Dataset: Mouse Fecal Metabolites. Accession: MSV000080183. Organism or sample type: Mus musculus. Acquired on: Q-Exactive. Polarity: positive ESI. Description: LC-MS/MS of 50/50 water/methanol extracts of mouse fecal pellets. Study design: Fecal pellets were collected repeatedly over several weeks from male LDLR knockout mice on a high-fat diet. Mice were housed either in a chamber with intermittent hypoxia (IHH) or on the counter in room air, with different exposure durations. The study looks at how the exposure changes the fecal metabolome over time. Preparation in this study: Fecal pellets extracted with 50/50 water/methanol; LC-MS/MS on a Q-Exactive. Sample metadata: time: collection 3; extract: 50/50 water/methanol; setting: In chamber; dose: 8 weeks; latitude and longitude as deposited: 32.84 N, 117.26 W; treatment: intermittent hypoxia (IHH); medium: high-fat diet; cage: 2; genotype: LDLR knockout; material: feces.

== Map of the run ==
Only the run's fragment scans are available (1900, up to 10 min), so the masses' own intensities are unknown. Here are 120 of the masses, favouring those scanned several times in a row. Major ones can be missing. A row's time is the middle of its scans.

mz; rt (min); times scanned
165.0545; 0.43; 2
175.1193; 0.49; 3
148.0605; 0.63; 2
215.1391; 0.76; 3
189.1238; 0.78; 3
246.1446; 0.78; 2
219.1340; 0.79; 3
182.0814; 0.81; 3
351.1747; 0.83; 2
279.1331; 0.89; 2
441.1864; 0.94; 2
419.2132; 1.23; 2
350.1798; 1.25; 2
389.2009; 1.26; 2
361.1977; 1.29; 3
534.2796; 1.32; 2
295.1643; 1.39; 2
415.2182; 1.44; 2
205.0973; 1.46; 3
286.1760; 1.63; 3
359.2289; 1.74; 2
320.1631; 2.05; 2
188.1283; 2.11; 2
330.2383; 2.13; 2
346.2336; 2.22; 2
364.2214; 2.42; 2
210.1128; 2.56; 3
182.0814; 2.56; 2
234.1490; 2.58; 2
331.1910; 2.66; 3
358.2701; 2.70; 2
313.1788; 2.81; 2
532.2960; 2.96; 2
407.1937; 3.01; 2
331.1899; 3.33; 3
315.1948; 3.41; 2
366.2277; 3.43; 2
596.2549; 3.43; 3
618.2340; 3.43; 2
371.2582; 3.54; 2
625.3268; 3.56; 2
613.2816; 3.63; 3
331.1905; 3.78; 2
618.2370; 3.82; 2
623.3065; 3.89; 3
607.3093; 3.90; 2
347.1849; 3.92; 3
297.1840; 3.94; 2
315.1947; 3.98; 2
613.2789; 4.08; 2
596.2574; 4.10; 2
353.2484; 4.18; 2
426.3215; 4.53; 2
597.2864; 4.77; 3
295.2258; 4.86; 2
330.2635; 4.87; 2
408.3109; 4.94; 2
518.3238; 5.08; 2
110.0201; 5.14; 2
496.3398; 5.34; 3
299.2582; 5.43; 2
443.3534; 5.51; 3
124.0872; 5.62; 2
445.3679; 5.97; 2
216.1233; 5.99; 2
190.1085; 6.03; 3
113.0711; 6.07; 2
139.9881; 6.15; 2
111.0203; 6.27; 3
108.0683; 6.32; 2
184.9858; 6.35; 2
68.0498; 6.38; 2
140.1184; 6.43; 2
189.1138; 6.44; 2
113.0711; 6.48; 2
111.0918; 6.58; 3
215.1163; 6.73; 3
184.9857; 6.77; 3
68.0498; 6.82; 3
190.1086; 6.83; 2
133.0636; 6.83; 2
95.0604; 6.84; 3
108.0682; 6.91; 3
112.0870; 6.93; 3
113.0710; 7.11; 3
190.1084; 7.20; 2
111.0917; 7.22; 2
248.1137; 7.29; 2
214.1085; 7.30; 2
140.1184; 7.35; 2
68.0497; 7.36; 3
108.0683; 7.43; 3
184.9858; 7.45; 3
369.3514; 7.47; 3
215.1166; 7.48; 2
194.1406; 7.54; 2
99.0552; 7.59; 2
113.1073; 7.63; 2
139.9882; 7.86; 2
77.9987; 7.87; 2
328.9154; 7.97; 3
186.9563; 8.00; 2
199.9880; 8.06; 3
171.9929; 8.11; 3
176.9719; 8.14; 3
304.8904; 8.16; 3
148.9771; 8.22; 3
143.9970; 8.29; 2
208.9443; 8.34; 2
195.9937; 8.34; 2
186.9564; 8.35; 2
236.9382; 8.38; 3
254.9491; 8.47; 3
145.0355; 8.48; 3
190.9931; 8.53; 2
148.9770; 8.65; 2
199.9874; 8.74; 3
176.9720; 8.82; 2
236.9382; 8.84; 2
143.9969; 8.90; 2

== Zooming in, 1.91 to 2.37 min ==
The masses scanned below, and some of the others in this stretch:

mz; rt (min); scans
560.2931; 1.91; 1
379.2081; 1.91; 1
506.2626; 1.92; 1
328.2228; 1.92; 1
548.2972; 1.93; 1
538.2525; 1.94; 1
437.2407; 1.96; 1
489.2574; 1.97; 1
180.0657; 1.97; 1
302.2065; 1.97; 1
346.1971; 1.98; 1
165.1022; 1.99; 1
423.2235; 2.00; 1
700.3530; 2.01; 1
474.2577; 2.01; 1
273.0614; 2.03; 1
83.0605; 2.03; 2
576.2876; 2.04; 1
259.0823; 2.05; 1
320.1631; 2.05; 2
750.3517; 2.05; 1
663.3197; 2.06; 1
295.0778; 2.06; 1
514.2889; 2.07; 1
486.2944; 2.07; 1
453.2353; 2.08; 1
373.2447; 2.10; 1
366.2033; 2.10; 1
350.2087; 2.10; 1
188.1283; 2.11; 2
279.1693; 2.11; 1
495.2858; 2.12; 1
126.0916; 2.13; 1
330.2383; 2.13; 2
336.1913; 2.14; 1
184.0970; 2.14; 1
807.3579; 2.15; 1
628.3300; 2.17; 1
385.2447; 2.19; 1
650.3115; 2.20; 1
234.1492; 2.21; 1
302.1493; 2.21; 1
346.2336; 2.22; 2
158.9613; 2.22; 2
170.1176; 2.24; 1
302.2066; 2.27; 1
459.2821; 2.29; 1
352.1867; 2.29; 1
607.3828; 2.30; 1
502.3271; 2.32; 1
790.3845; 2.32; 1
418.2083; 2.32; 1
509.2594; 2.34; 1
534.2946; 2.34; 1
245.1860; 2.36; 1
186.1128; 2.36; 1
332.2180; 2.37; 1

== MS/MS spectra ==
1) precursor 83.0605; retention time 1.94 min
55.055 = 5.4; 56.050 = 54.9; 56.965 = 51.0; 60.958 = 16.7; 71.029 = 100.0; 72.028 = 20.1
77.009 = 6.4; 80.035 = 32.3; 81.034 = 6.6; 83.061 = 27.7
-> The ion is C4H7N2+. This scan alone may not settle the call. Some main peaks are unassigned, so the spectrum may be mixed.

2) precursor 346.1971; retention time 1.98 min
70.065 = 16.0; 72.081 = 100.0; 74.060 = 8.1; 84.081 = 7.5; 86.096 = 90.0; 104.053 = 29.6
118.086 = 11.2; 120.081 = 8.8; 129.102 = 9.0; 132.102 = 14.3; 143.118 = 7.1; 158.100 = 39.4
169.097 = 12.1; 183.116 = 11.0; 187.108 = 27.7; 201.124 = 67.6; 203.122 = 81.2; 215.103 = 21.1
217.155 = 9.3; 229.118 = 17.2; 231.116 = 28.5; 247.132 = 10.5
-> [M+H]+ of C15H27N3O6; a weak lead is Leu-Asp-Val, CC(C)CC(N)C(=O)NC(CC(=O)O)C(=O)NC(C(=O)O)C(C)C or something close to it.
Peak formulas, by exact mass:
  70.065 = C4H8N+
  72.081 = C4H10N+
  74.060 = C3H8NO+
  84.081 = C5H10N+
  86.096 = C5H12N+
  118.086 = C5H12NO2+
  120.081 = C8H10N+
  129.102 = C6H13N2O+
  132.102 = C6H14NO2+
  143.118 = C7H15N2O+
  169.097 = C8H13N2O2+ loss of C7H15NO4
  187.108 = C8H15N2O3+ loss of C7H13NO3
  201.124 = C9H17N2O3+ loss of C6H11NO3
  215.103 = C9H15N2O4+ loss of C6H13NO2
  217.155 = C10H21N2O3+ loss of C5H7NO3
  229.118 = C10H17N2O4+ loss of C5H11NO2
  247.132 = C13H17N3O2+•

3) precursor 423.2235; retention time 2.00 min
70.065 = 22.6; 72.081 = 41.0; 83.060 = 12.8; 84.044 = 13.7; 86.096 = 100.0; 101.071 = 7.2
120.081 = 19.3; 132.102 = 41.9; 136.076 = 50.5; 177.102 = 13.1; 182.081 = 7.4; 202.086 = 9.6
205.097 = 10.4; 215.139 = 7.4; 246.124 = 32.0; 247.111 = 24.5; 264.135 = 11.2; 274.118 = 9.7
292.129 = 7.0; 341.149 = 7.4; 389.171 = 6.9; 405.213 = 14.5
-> Ion C20H31N4O6+, likely [M+H]+ of C20H30N4O6; structure open. Class: Polypeptides.
Peak formulas, by exact mass:
  70.065 = C4H8N+
  72.081 = C4H10N+
  83.060 = C4H7N2+
  84.044 = C4H6NO+
  86.096 = C5H12N+
  101.071 = C4H9N2O+
  120.081 = C8H10N+
  132.102 = C6H14NO2+
  136.076 = C8H10NO+
  177.102 = C10H13N2O+
  182.081 = C9H12NO3+
  202.086 = C12H12NO2+
  205.097 = C11H13N2O2+
  215.139 = C10H19N2O3+
  246.124 = C13H16N3O2+ loss of C7H15NO4
  247.111 = C18H15O+
  264.135 = C13H18N3O3+ loss of C7H13NO3
  274.118 = C14H16N3O3+ loss of C6H15NO3
  292.129 = C14H18N3O4+ loss of C6H13NO2
  341.149 = C19H21N2O4+
  405.213 = C20H29N4O5+ loss of H2O
Candidates for C20H30N4O6 [M+H]+, with the chance of each:
  Gln-Tyr-Leu, CC(C)CC(NC(=O)C(Cc1ccc(O)cc1)NC(=O)C(N)CCC(N)=O)C(=O)O: 17%
  Gln-Tyr-Ile, CCC(C)C(NC(=O)C(Cc1ccc(O)cc1)NC(=O)C(N)CCC(N)=O)C(=O)O: 14%
  none of these: 69%

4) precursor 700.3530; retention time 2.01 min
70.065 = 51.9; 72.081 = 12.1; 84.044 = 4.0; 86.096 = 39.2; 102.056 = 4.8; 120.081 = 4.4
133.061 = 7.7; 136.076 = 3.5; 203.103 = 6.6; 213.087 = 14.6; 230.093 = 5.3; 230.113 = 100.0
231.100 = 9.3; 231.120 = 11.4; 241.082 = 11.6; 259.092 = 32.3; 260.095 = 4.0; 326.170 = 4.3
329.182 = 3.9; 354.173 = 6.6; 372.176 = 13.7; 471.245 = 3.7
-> Ion C30H50N7O12+, likely [M+H]+ of C30H49N7O12; structure open. Class: Carboxylic acids and derivatives. This scan alone may not settle the call.
Peak formulas, by exact mass:
  70.065 = C4H8N+
  72.081 = C4H10N+
  86.096 = C5H12N+
  120.081 = C8H10N+
  133.061 = C4H9N2O3+
  213.087 = C9H13N2O4+
  230.093 = C12H12N3O2+
  230.113 = C9H16N3O4+
  231.100 = C10H11N6O+
  231.120 = C7H15N6O3+
  241.082 = C10H13N2O5+
  259.092 = C10H15N2O6+
Candidates for C30H49N7O12 [M+H]+, with the chance of each:
  CCC(C)C(NC(=O)C(CCC(=O)O)NC(=O)C(N)CCC(=O)O)C(=O)NC(C(=O)N1CCCC1C(=O)NC(CC(N)=O)C(=O)O)C(C)C: 43%
  none of these: 57%

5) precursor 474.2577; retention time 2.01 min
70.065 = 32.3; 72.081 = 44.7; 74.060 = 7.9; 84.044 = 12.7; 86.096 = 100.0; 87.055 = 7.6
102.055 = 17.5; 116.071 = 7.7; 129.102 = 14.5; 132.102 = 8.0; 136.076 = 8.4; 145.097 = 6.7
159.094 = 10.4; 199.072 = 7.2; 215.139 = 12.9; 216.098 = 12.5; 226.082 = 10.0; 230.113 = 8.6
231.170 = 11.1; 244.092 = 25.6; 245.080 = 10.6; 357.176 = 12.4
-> Ion C20H36N5O8+, likely [M+H]+ of C20H35N5O8; structure open. This scan alone may not settle the call.
Peak formulas, by exact mass:
  70.065 = C4H8N+
  72.081 = C4H10N+
  74.060 = C3H8NO+
  84.044 = C4H6NO+
  86.096 = C5H12N+
  87.055 = C3H7N2O+
  102.055 = C4H8NO2+
  116.071 = C5H10NO2+
  129.102 = C6H13N2O+
  132.102 = C6H14NO2+
  136.076 = C8H10NO+
  145.097 = C6H13N2O2+
  199.072 = C8H11N2O4+
  215.139 = C10H19N2O3+
  216.098 = C8H14N3O4+
  226.082 = C9H12N3O4+
  230.113 = C9H16N3O4+
  231.170 = C11H23N2O3+
  244.092 = C9H14N3O5+
  357.176 = C15H25N4O6+ loss of C5H11NO2

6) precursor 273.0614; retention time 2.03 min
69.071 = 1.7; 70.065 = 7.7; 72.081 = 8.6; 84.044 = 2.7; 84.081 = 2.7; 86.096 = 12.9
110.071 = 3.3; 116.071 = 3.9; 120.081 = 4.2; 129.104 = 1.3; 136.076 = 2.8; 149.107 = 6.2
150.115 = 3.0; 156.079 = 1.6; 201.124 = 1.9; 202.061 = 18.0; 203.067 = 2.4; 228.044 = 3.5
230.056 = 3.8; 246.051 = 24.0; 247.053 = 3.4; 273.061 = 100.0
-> Ion C12H9N4O4+, likely [M+H]+ of C12H8N4O4; structure open.

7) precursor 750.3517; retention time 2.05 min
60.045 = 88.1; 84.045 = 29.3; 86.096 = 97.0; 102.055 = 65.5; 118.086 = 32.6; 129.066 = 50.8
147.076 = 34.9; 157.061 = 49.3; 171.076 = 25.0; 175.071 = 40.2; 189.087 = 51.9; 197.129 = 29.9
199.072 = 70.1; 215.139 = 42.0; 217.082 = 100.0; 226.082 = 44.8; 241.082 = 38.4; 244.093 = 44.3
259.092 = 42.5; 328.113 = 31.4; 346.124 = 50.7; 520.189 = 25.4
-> Ion C30H52N7O15+, likely [M+H]+ of C30H51N7O15; structure open. Class: Carboxylic acids and derivatives.
Peak formulas, by exact mass:
  60.045 = C2H6NO+
  84.045 = C4H6NO+
  86.096 = C5H12N+
  102.055 = C4H8NO2+
  118.086 = C5H12NO2+
  129.066 = C5H9N2O2+
  147.076 = C5H11N2O3+
  157.061 = C6H9N2O3+
  171.076 = C7H11N2O3+
  175.071 = C6H11N2O4+
  189.087 = C7H13N2O4+
  197.129 = C10H17N2O2+
  199.072 = C8H11N2O4+
  215.139 = C10H19N2O3+
  217.082 = C8H13N2O5+
  226.082 = C9H12N3O4+
  241.082 = C10H13N2O5+
  244.093 = C9H14N3O5+
  259.092 = C10H15N2O6+
  520.189 = C19H30N5O12+
Candidates for C30H51N7O15 [M+H]+, with the chance of each:
  CC(C)CC(NC(=O)C(CCC(=O)O)NC(=O)C(CCC(=O)O)NC(=O)C(CO)NC(=O)C(CO)NC(=O)C(N)CO)C(=O)NC(C(=O)O)C(C)C (in silico): 11%
  none of these: 89%

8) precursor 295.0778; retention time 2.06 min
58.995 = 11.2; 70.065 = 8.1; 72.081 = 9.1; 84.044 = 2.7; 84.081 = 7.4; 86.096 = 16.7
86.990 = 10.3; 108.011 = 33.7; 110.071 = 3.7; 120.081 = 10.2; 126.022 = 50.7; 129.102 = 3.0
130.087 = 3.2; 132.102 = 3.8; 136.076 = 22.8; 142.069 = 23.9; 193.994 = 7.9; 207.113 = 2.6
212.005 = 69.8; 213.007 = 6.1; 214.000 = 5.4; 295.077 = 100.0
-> Ion C10H19N2O4S2+, likely [M+H]+ of C10H18N2O4S2; structure open. Class: Carboxylic acids and derivatives.
Peak formulas, by exact mass:
  58.995 = C2H3S+
  70.065 = C4H8N+
  72.081 = C4H10N+
  84.081 = C5H10N+
  86.096 = C5H12N+
  86.990 = C3H3OS+
  108.011 = C2H6NO2S+ loss of C8H13NO2S
  120.081 = C8H10N+
  126.022 = C2H8NO3S+ loss of C8H11NOS
  129.102 = C6H13N2O+ loss of C4H6O3S2
  130.087 = C6H12NO2+ loss of C4H7NO2S2
  132.102 = C6H14NO2+ loss of C4H5NO2S2
  136.076 = C8H10NO+
  142.069 = C7H12NS+ loss of C3H7NO4S
  193.994 = C5H8NO3S2+ loss of C5H11NO
  212.005 = C5H10NO4S2+ loss of C5H9N
  214.000 = C8H8NO2S2+
  295.077 = precursor
Candidates for C10H18N2O4S2 [M+H]+, with the chance of each:
  CCC(C)C1=NC(C(=O)NCCS(=O)(=O)O)CS1: 48%
  none of these: 52%

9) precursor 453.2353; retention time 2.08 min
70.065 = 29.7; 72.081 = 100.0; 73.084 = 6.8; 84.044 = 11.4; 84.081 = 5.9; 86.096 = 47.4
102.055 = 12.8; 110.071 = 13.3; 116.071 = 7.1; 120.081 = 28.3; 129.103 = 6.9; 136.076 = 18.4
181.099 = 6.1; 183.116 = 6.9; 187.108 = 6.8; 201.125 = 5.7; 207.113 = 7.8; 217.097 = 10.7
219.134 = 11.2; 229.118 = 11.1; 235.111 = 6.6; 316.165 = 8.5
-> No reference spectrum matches. Formula: undetermined. By mass alone: 136.076 C8H10NO+, 129.103 C6H13N2O+, 120.081 C8H10N+, 116.071 C5H10NO2+, 102.055 C4H8NO2+, 86.096 C5H12N+, 84.081 C5H10N+, 84.044 C4H6NO+, 72.081 C4H10N+, 70.065 C4H8N+. Commonly read as 136.076 (tyrosine immonium), 120.081 (phenylalanine immonium), 86.096 (leucine or isoleucine immonium), though other structures fit.

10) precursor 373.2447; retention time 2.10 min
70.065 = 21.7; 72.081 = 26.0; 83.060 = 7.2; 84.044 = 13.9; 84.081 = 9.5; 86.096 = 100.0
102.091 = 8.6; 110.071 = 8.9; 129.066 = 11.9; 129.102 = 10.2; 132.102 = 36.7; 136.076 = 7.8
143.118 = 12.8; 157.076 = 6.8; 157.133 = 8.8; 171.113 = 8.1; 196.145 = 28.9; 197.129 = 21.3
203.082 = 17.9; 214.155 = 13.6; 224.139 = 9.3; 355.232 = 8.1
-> Ion C17H33N4O5+, likely [M+H]+ of C17H32N4O5; structure open.
Peak formulas, by exact mass:
  70.065 = C4H8N+
  72.081 = C4H10N+
  83.060 = C4H7N2+
  84.044 = C4H6NO+
  84.081 = C5H10N+
  86.096 = C5H12N+
  102.091 = C5H12NO+
  110.071 = C5H8N3+
  129.066 = C5H9N2O2+
  129.102 = C6H13N2O+
  132.102 = C6H14NO2+
  136.076 = C8H10NO+
  143.118 = C7H15N2O+
  157.076 = C10H9N2+
  157.133 = C8H17N2O+
  171.113 = C8H15N2O2+
  196.145 = C10H18N3O+ loss of C7H15NO4
  197.129 = C10H17N2O2+ loss of C7H16N2O3
  203.082 = C11H11N2O2+
  214.155 = C10H20N3O2+ loss of C7H13NO3
  224.139 = C11H18N3O2+ loss of C6H15NO3
  355.232 = C17H31N4O4+ loss of H2O
Candidates for C17H32N4O5 [M+H]+, with the chance of each:
  Gln-Ile-Leu, CCC(C)C(NC(=O)C(N)CCC(N)=O)C(=O)NC(CC(C)C)C(=O)O: 8%
  Gln-Leu-Ile, CCC(C)C(NC(=O)C(CC(C)C)NC(=O)C(N)CCC(N)=O)C(=O)O: 5%
  Gln-Leu-Leu, CC(C)CC(NC(=O)C(CC(C)C)NC(=O)C(N)CCC(N)=O)C(=O)O: 5%
  none of these: 82%

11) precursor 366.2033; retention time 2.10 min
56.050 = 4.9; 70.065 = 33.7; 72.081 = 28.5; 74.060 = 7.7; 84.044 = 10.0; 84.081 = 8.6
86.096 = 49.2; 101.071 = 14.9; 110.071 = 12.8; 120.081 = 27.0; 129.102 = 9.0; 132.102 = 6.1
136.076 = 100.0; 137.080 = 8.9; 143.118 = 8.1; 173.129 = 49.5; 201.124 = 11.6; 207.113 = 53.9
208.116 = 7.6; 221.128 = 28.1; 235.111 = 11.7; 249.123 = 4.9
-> [M+H]+ of C18H27N3O5; a weak lead is Ala-Tyr-Ile, CCC(C)C(NC(=O)C(Cc1ccc(O)cc1)NC(=O)C(C)N)C(=O)O or something close to it.
Peak formulas, by exact mass:
  56.050 = C3H6N+
  70.065 = C4H8N+
  72.081 = C4H10N+
  74.060 = C3H8NO+
  84.044 = C4H6NO+
  84.081 = C5H10N+
  86.096 = C5H12N+
  101.071 = C4H9N2O+
  110.071 = C5H8N3+
  120.081 = C8H10N+
  129.102 = C6H13N2O+
  132.102 = C6H14NO2+
  136.076 = C8H10NO+
  143.118 = C7H15N2O+
  173.129 = C8H17N2O2+ loss of C10H11NO3
  201.124 = C9H17N2O3+ loss of C9H11NO2
  207.113 = C11H15N2O2+ loss of C7H13NO3
  221.128 = C12H17N2O2+ loss of C6H11NO3
  235.111 = C17H15O+
  249.123 = C13H17N2O3+ loss of C5H11NO2

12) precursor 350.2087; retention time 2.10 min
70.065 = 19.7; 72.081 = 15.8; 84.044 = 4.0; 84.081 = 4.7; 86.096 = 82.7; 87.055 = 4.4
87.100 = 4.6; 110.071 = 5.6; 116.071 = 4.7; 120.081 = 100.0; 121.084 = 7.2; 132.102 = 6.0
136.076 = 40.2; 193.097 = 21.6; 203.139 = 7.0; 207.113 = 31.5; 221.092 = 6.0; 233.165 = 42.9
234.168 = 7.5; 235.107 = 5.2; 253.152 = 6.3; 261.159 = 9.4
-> [M+H]+ of C18H27N3O4; a weak lead is Phe-Ile-Ala, CCC(C)C(NC(=O)C(N)Cc1ccccc1)C(=O)NC(C)C(=O)O or something close to it. Class: Polypeptides.
Peak formulas, by exact mass:
  70.065 = C4H8N+
  72.081 = C4H10N+
  84.044 = C4H6NO+
  84.081 = C5H10N+
  86.096 = C5H12N+
  87.055 = C3H7N2O+
  110.071 = C5H8N3+
  116.071 = C5H10NO2+
  120.081 = C8H10N+
  132.102 = C6H14NO2+
  136.076 = C8H10NO+
  193.097 = C10H13N2O2+ loss of C8H15NO2
  203.139 = C9H19N2O3+ loss of C9H9NO
  207.113 = C11H15N2O2+ loss of C7H13NO2
  221.092 = C11H13N2O3+ loss of C7H15NO
  233.165 = C14H21N2O+ loss of C4H7NO3
  235.107 = C12H15N2O3+ loss of C6H13NO
  261.159 = C15H21N2O2+ loss of C3H7NO2
Candidates for C18H27N3O4 [M+H]+, with the chance of each:
  Phe-Ile-Ala, CCC(C)C(NC(=O)C(N)Cc1ccccc1)C(=O)NC(C)C(=O)O: 6%
  Leu-Phe-Ala, CC(C)CC(N)C(=O)NC(Cc1ccccc1)C(=O)NC(C)C(=O)O: 6%
  Ile-Phe-Ala, CCC(C)C(N)C(=O)NC(Cc1ccccc1)C(=O)NC(C)C(=O)O: 4%
  Phe-Ala-Ile, CCC(C)C(NC(=O)C(C)NC(=O)C(N)Cc1ccccc1)C(=O)O: 3%
  none of these: 81%

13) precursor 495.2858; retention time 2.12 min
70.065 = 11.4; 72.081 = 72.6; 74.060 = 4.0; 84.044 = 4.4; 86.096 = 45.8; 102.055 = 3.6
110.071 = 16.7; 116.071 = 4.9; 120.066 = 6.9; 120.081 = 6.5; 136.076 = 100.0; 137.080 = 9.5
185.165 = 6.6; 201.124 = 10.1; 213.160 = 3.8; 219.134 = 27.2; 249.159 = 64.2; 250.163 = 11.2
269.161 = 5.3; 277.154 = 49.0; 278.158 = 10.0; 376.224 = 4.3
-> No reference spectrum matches. Formula: undetermined. By mass alone: 136.076 C8H10NO+, 120.081 C8H10N+, 120.066 C4H10NO3+, 86.096 C5H12N+, 72.081 C4H10N+, 70.065 C4H8N+. Commonly read as 136.076 (tyrosine immonium), 86.096 (leucine or isoleucine immonium), though other structures fit.

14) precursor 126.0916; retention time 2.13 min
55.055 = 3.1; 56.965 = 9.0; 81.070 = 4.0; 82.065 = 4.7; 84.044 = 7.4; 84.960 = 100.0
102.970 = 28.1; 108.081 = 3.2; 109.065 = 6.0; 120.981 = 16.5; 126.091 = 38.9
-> The ion is C7H12NO+. Some main peaks are unassigned, so the spectrum may be mixed.

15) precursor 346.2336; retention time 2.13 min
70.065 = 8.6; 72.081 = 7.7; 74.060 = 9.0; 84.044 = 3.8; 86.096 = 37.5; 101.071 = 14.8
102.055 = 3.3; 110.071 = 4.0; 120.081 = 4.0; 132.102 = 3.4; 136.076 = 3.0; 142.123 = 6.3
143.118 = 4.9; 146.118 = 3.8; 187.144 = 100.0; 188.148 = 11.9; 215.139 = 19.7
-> Ion C16H32N3O5+, likely [M+H]+ of C16H31N3O5; structure open. Class: Polypeptides.
Peak formulas, by exact mass:
  70.065 = C4H8N+
  72.081 = C4H10N+
  74.060 = C3H8NO+
  86.096 = C5H12N+
  101.071 = C4H9N2O+
  120.081 = C8H10N+
  142.123 = C8H16NO+
  143.118 = C7H15N2O+
  187.144 = C9H19N2O2+ loss of C7H13NO3
  215.139 = C10H19N2O3+ loss of C6H13NO2
Candidates for C16H31N3O5 [M+H]+, with the chance of each:
  Thr-Ile-Ile, CCC(C)C(NC(=O)C(NC(=O)C(N)C(C)O)C(C)CC)C(=O)O: 13%
  Thr-Ile-Leu, CCC(C)C(NC(=O)C(N)C(C)O)C(=O)NC(CC(C)C)C(=O)O: 7%
  Thr-Leu-Ile, CCC(C)C(NC(=O)C(CC(C)C)NC(=O)C(N)C(C)O)C(=O)O: 5%
  none of these: 75%

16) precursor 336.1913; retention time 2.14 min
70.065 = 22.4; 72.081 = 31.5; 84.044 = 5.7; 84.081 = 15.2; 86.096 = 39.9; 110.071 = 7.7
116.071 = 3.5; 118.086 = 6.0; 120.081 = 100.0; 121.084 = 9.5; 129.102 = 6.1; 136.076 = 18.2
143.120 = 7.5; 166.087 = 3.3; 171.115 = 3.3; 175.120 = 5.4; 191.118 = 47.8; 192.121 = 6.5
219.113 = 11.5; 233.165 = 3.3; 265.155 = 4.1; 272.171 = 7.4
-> [M+H]+ of C17H25N3O4; a weak lead is Ala-Phe-Val, CC(N)C(=O)NC(Cc1ccccc1)C(=O)NC(C(=O)O)C(C)C or something close to it.
Peak formulas, by exact mass:
  70.065 = C4H8N+
  72.081 = C4H10N+
  84.044 = C4H6NO+
  84.081 = C5H10N+
  86.096 = C5H12N+
  110.071 = C5H8N3+
  118.086 = C5H12NO2+
  120.081 = C8H10N+
  129.102 = C6H13N2O+
  136.076 = C8H10NO+
  191.118 = C11H15N2O+ loss of C6H11NO3
  219.113 = C12H15N2O2+ loss of C5H11NO2
  265.155 = C14H21N2O3+ loss of C3H5NO

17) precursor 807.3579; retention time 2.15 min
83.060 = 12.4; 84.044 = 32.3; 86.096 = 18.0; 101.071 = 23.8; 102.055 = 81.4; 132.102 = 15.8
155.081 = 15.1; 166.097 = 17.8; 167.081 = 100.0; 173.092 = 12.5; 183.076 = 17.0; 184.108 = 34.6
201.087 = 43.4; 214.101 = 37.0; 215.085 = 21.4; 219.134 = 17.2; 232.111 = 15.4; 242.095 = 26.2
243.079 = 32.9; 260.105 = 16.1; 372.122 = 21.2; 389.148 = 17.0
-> Ion C32H55N8O14S+, likely [M+H]+ of C32H54N8O14S; structure open.
Peak formulas, by exact mass:
  83.060 = C4H7N2+
  84.044 = C4H6NO+
  86.096 = C5H12N+
  101.071 = C4H9N2O+
  102.055 = C4H8NO2+
  132.102 = C6H14NO2+
  155.081 = C7H11N2O2+
  166.097 = C8H12N3O+
  173.092 = C7H13N2O3+
  184.108 = C8H14N3O2+
  214.101 = C9H16N3OS+
  219.134 = C9H19N2O4+
  260.105 = C10H18N3O3S+

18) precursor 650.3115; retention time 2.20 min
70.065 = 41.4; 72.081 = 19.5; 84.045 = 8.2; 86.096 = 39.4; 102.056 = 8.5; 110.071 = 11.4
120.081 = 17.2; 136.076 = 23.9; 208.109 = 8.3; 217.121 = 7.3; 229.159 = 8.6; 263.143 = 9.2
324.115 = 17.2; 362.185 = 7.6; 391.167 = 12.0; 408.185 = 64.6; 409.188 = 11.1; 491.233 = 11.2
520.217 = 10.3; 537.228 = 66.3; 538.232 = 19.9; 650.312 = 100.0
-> Ion C27H45N7NaO10+, likely [M+Na]+ of C27H45N7O10; structure open. Another ion of the same compound would help confirm this.
Peak formulas, by exact mass:
  70.065 = C4H8N+
  72.081 = C4H10N+
  84.045 = C4H6NO+
  86.096 = C5H12N+
  102.056 = C4H8NO2+
  110.071 = C5H8N3+
  120.081 = C8H10N+
  136.076 = C8H10NO+
  229.159 = C16H21O+
  362.185 = C20H25N3NaO2+
  650.312 = precursor

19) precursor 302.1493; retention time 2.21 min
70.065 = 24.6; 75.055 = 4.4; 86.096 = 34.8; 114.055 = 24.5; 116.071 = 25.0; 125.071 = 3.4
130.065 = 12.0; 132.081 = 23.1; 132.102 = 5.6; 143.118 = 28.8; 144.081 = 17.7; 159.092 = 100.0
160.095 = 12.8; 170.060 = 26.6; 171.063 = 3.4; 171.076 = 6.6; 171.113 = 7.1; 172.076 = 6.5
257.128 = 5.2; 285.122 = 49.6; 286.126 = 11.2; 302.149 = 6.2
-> Likely trp-pro, NC(Cc1c[nH]c2ccccc12)C(=O)N1CCCC1C(=O)O or a close isomer (C16H19N3O3, [M+H]+). Class: Carboxylic acids and derivatives.
Peak formulas, by exact mass:
  70.065 = C4H8N+
  75.055 = C2H7N2O+
  86.096 = C5H12N+
  114.055 = C5H8NO2+ loss of C11H12N2O
  116.071 = C5H10NO2+ loss of C11H10N2O
  130.065 = C9H8N+ loss of C7H12N2O3
  132.081 = C9H10N+ loss of C7H10N2O3
  132.102 = C6H14NO2+ loss of C10H6N2O
  143.118 = C7H15N2O+ loss of C9H5NO2
  144.081 = C10H10N+ loss of C6H10N2O3
  159.092 = C10H11N2+ loss of C6H9NO3
  170.060 = C11H8NO+ loss of C5H12N2O2
  171.076 = C7H11N2O3+ loss of C9H9N
  171.113 = C8H15N2O2+ loss of C8H5NO
  172.076 = C11H10NO+ loss of C5H10N2O2
  257.128 = C15H17N2O2+ loss of CH3NO
  285.122 = C16H17N2O3+ loss of NH3
  302.149 = precursor

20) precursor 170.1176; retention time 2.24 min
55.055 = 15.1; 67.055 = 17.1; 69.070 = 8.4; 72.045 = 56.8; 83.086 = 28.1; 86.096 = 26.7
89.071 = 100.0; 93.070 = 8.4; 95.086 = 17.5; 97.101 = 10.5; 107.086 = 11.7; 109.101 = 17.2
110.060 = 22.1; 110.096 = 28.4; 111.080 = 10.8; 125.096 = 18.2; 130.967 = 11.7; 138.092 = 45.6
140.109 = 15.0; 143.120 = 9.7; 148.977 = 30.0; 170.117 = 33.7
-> Tentative composition C9H16NO2+.
Peak formulas, by exact mass:
  55.055 = C4H7+ loss of C5H9NO2
  67.055 = C5H7+ loss of C4H9NO2
  69.070 = C5H9+ loss of C4H7NO2
  72.045 = C3H6NO+ loss of C6H10O
  83.086 = C6H11+ loss of C3H5NO2
  86.096 = C5H12N+ loss of C4H4O2
  93.070 = C7H9+ loss of C2H7NO2
  95.086 = C7H11+ loss of C2H5NO2
  97.101 = C7H13+ loss of C2H3NO2
  107.086 = C8H11+ loss of CH5NO2
  109.101 = C8H13+ loss of CH3NO2
  110.060 = C6H8NO+ loss of C3H8O
  110.096 = C7H12N+ loss of C2H4O2
  111.080 = C7H11O+ loss of C2H5NO
  125.096 = C8H13O+ loss of CH3NO
  138.092 = C8H12NO+ loss of CH4O
  170.117 = precursor

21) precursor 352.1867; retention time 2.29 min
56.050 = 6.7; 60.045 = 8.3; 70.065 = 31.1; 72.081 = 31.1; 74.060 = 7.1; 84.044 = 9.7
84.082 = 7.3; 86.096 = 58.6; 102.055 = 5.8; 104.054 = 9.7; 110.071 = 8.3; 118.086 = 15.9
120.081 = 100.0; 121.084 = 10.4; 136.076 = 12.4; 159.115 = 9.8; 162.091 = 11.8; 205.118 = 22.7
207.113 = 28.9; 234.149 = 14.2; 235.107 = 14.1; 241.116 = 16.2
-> Ion C17H26N3O5+, likely [M+H]+ of C17H25N3O5; structure open. This scan alone may not settle the call.
Peak formulas, by exact mass:
  56.050 = C3H6N+
  60.045 = C2H6NO+
  70.065 = C4H8N+
  72.081 = C4H10N+
  74.060 = C3H8NO+
  84.044 = C4H6NO+
  84.082 = C5H10N+
  86.096 = C5H12N+
  102.055 = C4H8NO2+
  110.071 = C5H8N3+
  118.086 = C5H12NO2+
  120.081 = C8H10N+
  136.076 = C8H10NO+
  162.091 = C10H12NO+ loss of C7H14N2O4
  205.118 = C8H17N2O4+ loss of C9H9NO
  207.113 = C11H15N2O2+ loss of C6H11NO3
  234.149 = C14H20NO2+ loss of C3H6N2O3
  235.107 = C12H15N2O3+ loss of C5H11NO2

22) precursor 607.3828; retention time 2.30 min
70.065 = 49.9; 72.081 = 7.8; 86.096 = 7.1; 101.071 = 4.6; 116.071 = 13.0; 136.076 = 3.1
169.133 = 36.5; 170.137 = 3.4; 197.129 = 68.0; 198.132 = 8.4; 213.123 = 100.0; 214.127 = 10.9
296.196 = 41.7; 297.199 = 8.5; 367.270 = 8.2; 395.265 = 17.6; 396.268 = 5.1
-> [M+H]+ of C30H50N6O7; a weak lead is CC(C)C(NC(=O)C1CCCN1)C(=O)NC(C(=O)NC(C(=O)N1CCCC1C(=O)N1CCCC1C(=O)O)C(C)C)C(C)C or something close to it. Class: Polypeptides.
Peak formulas, by exact mass:
  70.065 = C4H8N+
  72.081 = C4H10N+
  86.096 = C5H12N+
  101.071 = C4H9N2O+
  116.071 = C5H10NO2+
  169.133 = C9H17N2O+
  197.129 = C10H17N2O2+
  213.123 = C10H17N2O3+
  395.265 = C20H35N4O4+

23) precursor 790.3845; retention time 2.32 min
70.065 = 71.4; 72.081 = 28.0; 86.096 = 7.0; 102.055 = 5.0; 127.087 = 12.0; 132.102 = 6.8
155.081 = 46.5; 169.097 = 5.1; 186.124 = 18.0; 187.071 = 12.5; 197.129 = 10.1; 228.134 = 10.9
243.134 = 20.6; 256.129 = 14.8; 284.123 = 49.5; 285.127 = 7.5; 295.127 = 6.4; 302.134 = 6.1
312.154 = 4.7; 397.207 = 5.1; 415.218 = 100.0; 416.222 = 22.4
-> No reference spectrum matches. Formula: undetermined. By mass alone: 86.096 C5H12N+, 72.081 C4H10N+, 70.065 C4H8N+. Commonly read as 70.065 (proline immonium), though other structures fit.

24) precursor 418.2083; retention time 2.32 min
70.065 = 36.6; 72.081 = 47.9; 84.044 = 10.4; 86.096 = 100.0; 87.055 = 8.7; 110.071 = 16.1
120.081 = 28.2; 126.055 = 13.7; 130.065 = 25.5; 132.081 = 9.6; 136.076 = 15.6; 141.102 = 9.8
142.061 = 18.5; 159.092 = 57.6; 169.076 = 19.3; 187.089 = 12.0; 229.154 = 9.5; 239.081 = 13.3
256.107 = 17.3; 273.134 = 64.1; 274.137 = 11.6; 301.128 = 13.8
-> Likely CC(C)C(NC(=O)C(Cc1c[nH]c2ccccc12)NC(=O)C(N)CC(N)=O)C(=O)O or a close isomer (C20H27N5O5, [M+H]+).
Peak formulas, by exact mass:
  70.065 = C4H8N+
  72.081 = C4H10N+
  84.044 = C4H6NO+
  86.096 = C5H12N+
  87.055 = C3H7N2O+
  110.071 = C5H8N3+
  120.081 = C8H10N+
  126.055 = C6H8NO2+
  130.065 = C9H8N+
  132.081 = C9H10N+
  136.076 = C8H10NO+
  141.102 = C7H13N2O+
  142.061 = C5H8N3O2+
  159.092 = C10H11N2+
  169.076 = C11H9N2+
  229.154 = C11H21N2O3+ loss of C9H7N3O2
  239.081 = C14H11N2O2+ loss of C6H17N3O3
  256.107 = C14H14N3O2+ loss of C6H14N2O3
  273.134 = C14H17N4O2+ loss of C6H11NO3
  301.128 = C15H17N4O3+ loss of C5H11NO2

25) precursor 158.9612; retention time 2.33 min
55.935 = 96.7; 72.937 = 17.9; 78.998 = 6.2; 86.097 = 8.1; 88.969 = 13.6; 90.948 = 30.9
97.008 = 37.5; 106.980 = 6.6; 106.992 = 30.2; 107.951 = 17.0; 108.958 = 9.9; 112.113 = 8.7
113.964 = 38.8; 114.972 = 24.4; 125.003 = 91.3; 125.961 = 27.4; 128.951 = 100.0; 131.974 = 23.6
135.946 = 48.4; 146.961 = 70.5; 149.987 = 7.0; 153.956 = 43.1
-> Reads as inorganic or metal-containing ion.

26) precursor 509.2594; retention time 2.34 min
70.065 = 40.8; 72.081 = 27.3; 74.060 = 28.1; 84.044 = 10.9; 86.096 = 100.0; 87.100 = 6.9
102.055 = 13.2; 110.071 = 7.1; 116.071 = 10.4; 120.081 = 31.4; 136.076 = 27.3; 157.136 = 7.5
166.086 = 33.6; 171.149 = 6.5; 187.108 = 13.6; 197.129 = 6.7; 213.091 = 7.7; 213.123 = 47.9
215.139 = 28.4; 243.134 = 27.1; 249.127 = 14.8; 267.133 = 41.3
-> Tentative composition C24H37N4O8+.
Peak formulas, by exact mass:
  70.065 = C4H8N+
  72.081 = C4H10N+
  74.060 = C3H8NO+
  84.044 = C4H6NO+
  86.096 = C5H12N+
  102.055 = C4H8NO2+
  110.071 = C5H8N3+
  116.071 = C5H10NO2+
  120.081 = C8H10N+
  136.076 = C8H10NO+
  166.086 = C9H12NO2+
  171.149 = C9H19N2O+
  187.108 = C8H15N2O3+
  197.129 = C10H17N2O2+
  213.091 = C14H13O2+
  213.123 = C10H17N2O3+
  215.139 = C10H19N2O3+
  243.134 = C11H19N2O4+
  249.127 = C18H17O+
  267.133 = C13H19N2O4+

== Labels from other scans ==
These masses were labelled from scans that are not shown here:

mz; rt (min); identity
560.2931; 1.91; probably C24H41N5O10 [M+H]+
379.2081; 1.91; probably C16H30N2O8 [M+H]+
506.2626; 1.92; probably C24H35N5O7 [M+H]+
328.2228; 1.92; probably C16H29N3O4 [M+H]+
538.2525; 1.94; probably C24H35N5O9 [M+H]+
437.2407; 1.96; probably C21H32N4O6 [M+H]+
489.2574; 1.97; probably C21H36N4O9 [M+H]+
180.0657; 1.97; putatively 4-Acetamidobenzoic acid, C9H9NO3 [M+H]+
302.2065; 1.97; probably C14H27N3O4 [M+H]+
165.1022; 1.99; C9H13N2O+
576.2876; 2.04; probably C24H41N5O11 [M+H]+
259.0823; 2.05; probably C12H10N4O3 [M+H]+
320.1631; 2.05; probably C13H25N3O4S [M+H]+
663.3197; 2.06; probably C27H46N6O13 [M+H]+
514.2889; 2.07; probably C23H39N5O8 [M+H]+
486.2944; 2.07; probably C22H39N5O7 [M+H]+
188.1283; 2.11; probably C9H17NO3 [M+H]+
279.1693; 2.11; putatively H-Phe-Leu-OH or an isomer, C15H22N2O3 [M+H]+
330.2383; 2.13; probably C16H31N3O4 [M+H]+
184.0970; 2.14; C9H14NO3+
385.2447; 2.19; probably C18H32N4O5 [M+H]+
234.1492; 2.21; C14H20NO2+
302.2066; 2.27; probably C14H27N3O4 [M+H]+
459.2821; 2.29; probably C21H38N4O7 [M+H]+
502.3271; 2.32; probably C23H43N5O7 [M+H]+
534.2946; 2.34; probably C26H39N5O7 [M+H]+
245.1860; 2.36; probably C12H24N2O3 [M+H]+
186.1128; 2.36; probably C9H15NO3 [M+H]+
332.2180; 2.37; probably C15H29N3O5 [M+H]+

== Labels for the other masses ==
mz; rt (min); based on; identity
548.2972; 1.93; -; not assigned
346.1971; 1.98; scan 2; tentatively Leu-Asp-Val or an isomer, C15H27N3O6 [M+H]+
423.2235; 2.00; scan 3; probably C20H30N4O6 [M+H]+
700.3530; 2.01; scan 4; probably C30H49N7O12 [M+H]+
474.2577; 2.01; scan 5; probably C20H35N5O8 [M+H]+
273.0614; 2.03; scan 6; probably C12H8N4O4 [M+H]+
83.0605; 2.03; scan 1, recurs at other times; probably C4H7N2+ (the spectrum may be mixed) (perhaps background, or a peak's tail)
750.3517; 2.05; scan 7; probably C30H51N7O15 [M+H]+
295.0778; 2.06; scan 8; probably C10H18N2O4S2 [M+H]+
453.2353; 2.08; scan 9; not assigned
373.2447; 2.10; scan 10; probably C17H32N4O5 [M+H]+
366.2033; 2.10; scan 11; tentatively Ala-Tyr-Ile or an isomer, C18H27N3O5 [M+H]+
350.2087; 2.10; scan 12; tentatively Phe-Ile-Ala or an isomer, C18H27N3O4 [M+H]+
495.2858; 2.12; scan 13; not assigned
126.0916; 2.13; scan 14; probably C7H12NO+ (the spectrum may be mixed)
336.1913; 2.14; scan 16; tentatively Ala-Phe-Val or an isomer, C17H25N3O4 [M+H]+
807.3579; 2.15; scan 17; probably C32H54N8O14S [M+H]+
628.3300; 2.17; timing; probably [M+H]+ of the molecule that gives 650.3115 (C27H45N7O10)
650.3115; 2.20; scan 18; probably C27H45N7O10 [M+Na]+
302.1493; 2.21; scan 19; likely trp-pro or an isomer, C16H19N3O3 [M+H]+
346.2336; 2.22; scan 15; probably C16H31N3O5 [M+H]+
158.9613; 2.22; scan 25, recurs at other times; probably an inorganic or metal-containing ion (perhaps background, or a peak's tail)
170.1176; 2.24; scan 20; tentatively C9H16NO2+
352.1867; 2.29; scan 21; probably C17H25N3O5 [M+H]+
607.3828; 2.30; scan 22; tentatively CC(C)C(NC(=O)C1CCCN1)C(=O)NC(C(=O)NC(C(=O)N1CCCC1C(=O)N1CCCC1C(=O)O)C(C)C)C(C)C or an isomer, C30H50N6O7 [M+H]+
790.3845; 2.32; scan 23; not assigned
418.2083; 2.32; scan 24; likely CC(C)C(NC(=O)C(Cc1c[nH]c2ccccc12)NC(=O)C(N)CC(N)=O)C(=O)O or an isomer, C20H27N5O5 [M+H]+
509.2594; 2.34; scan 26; tentatively C24H37N4O8+

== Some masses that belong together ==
- At 2.20 min, 2 masses probably come from one molecule, C27H45N7O10: 650.3115 [M+Na]+ and 628.3300 [M+H]+.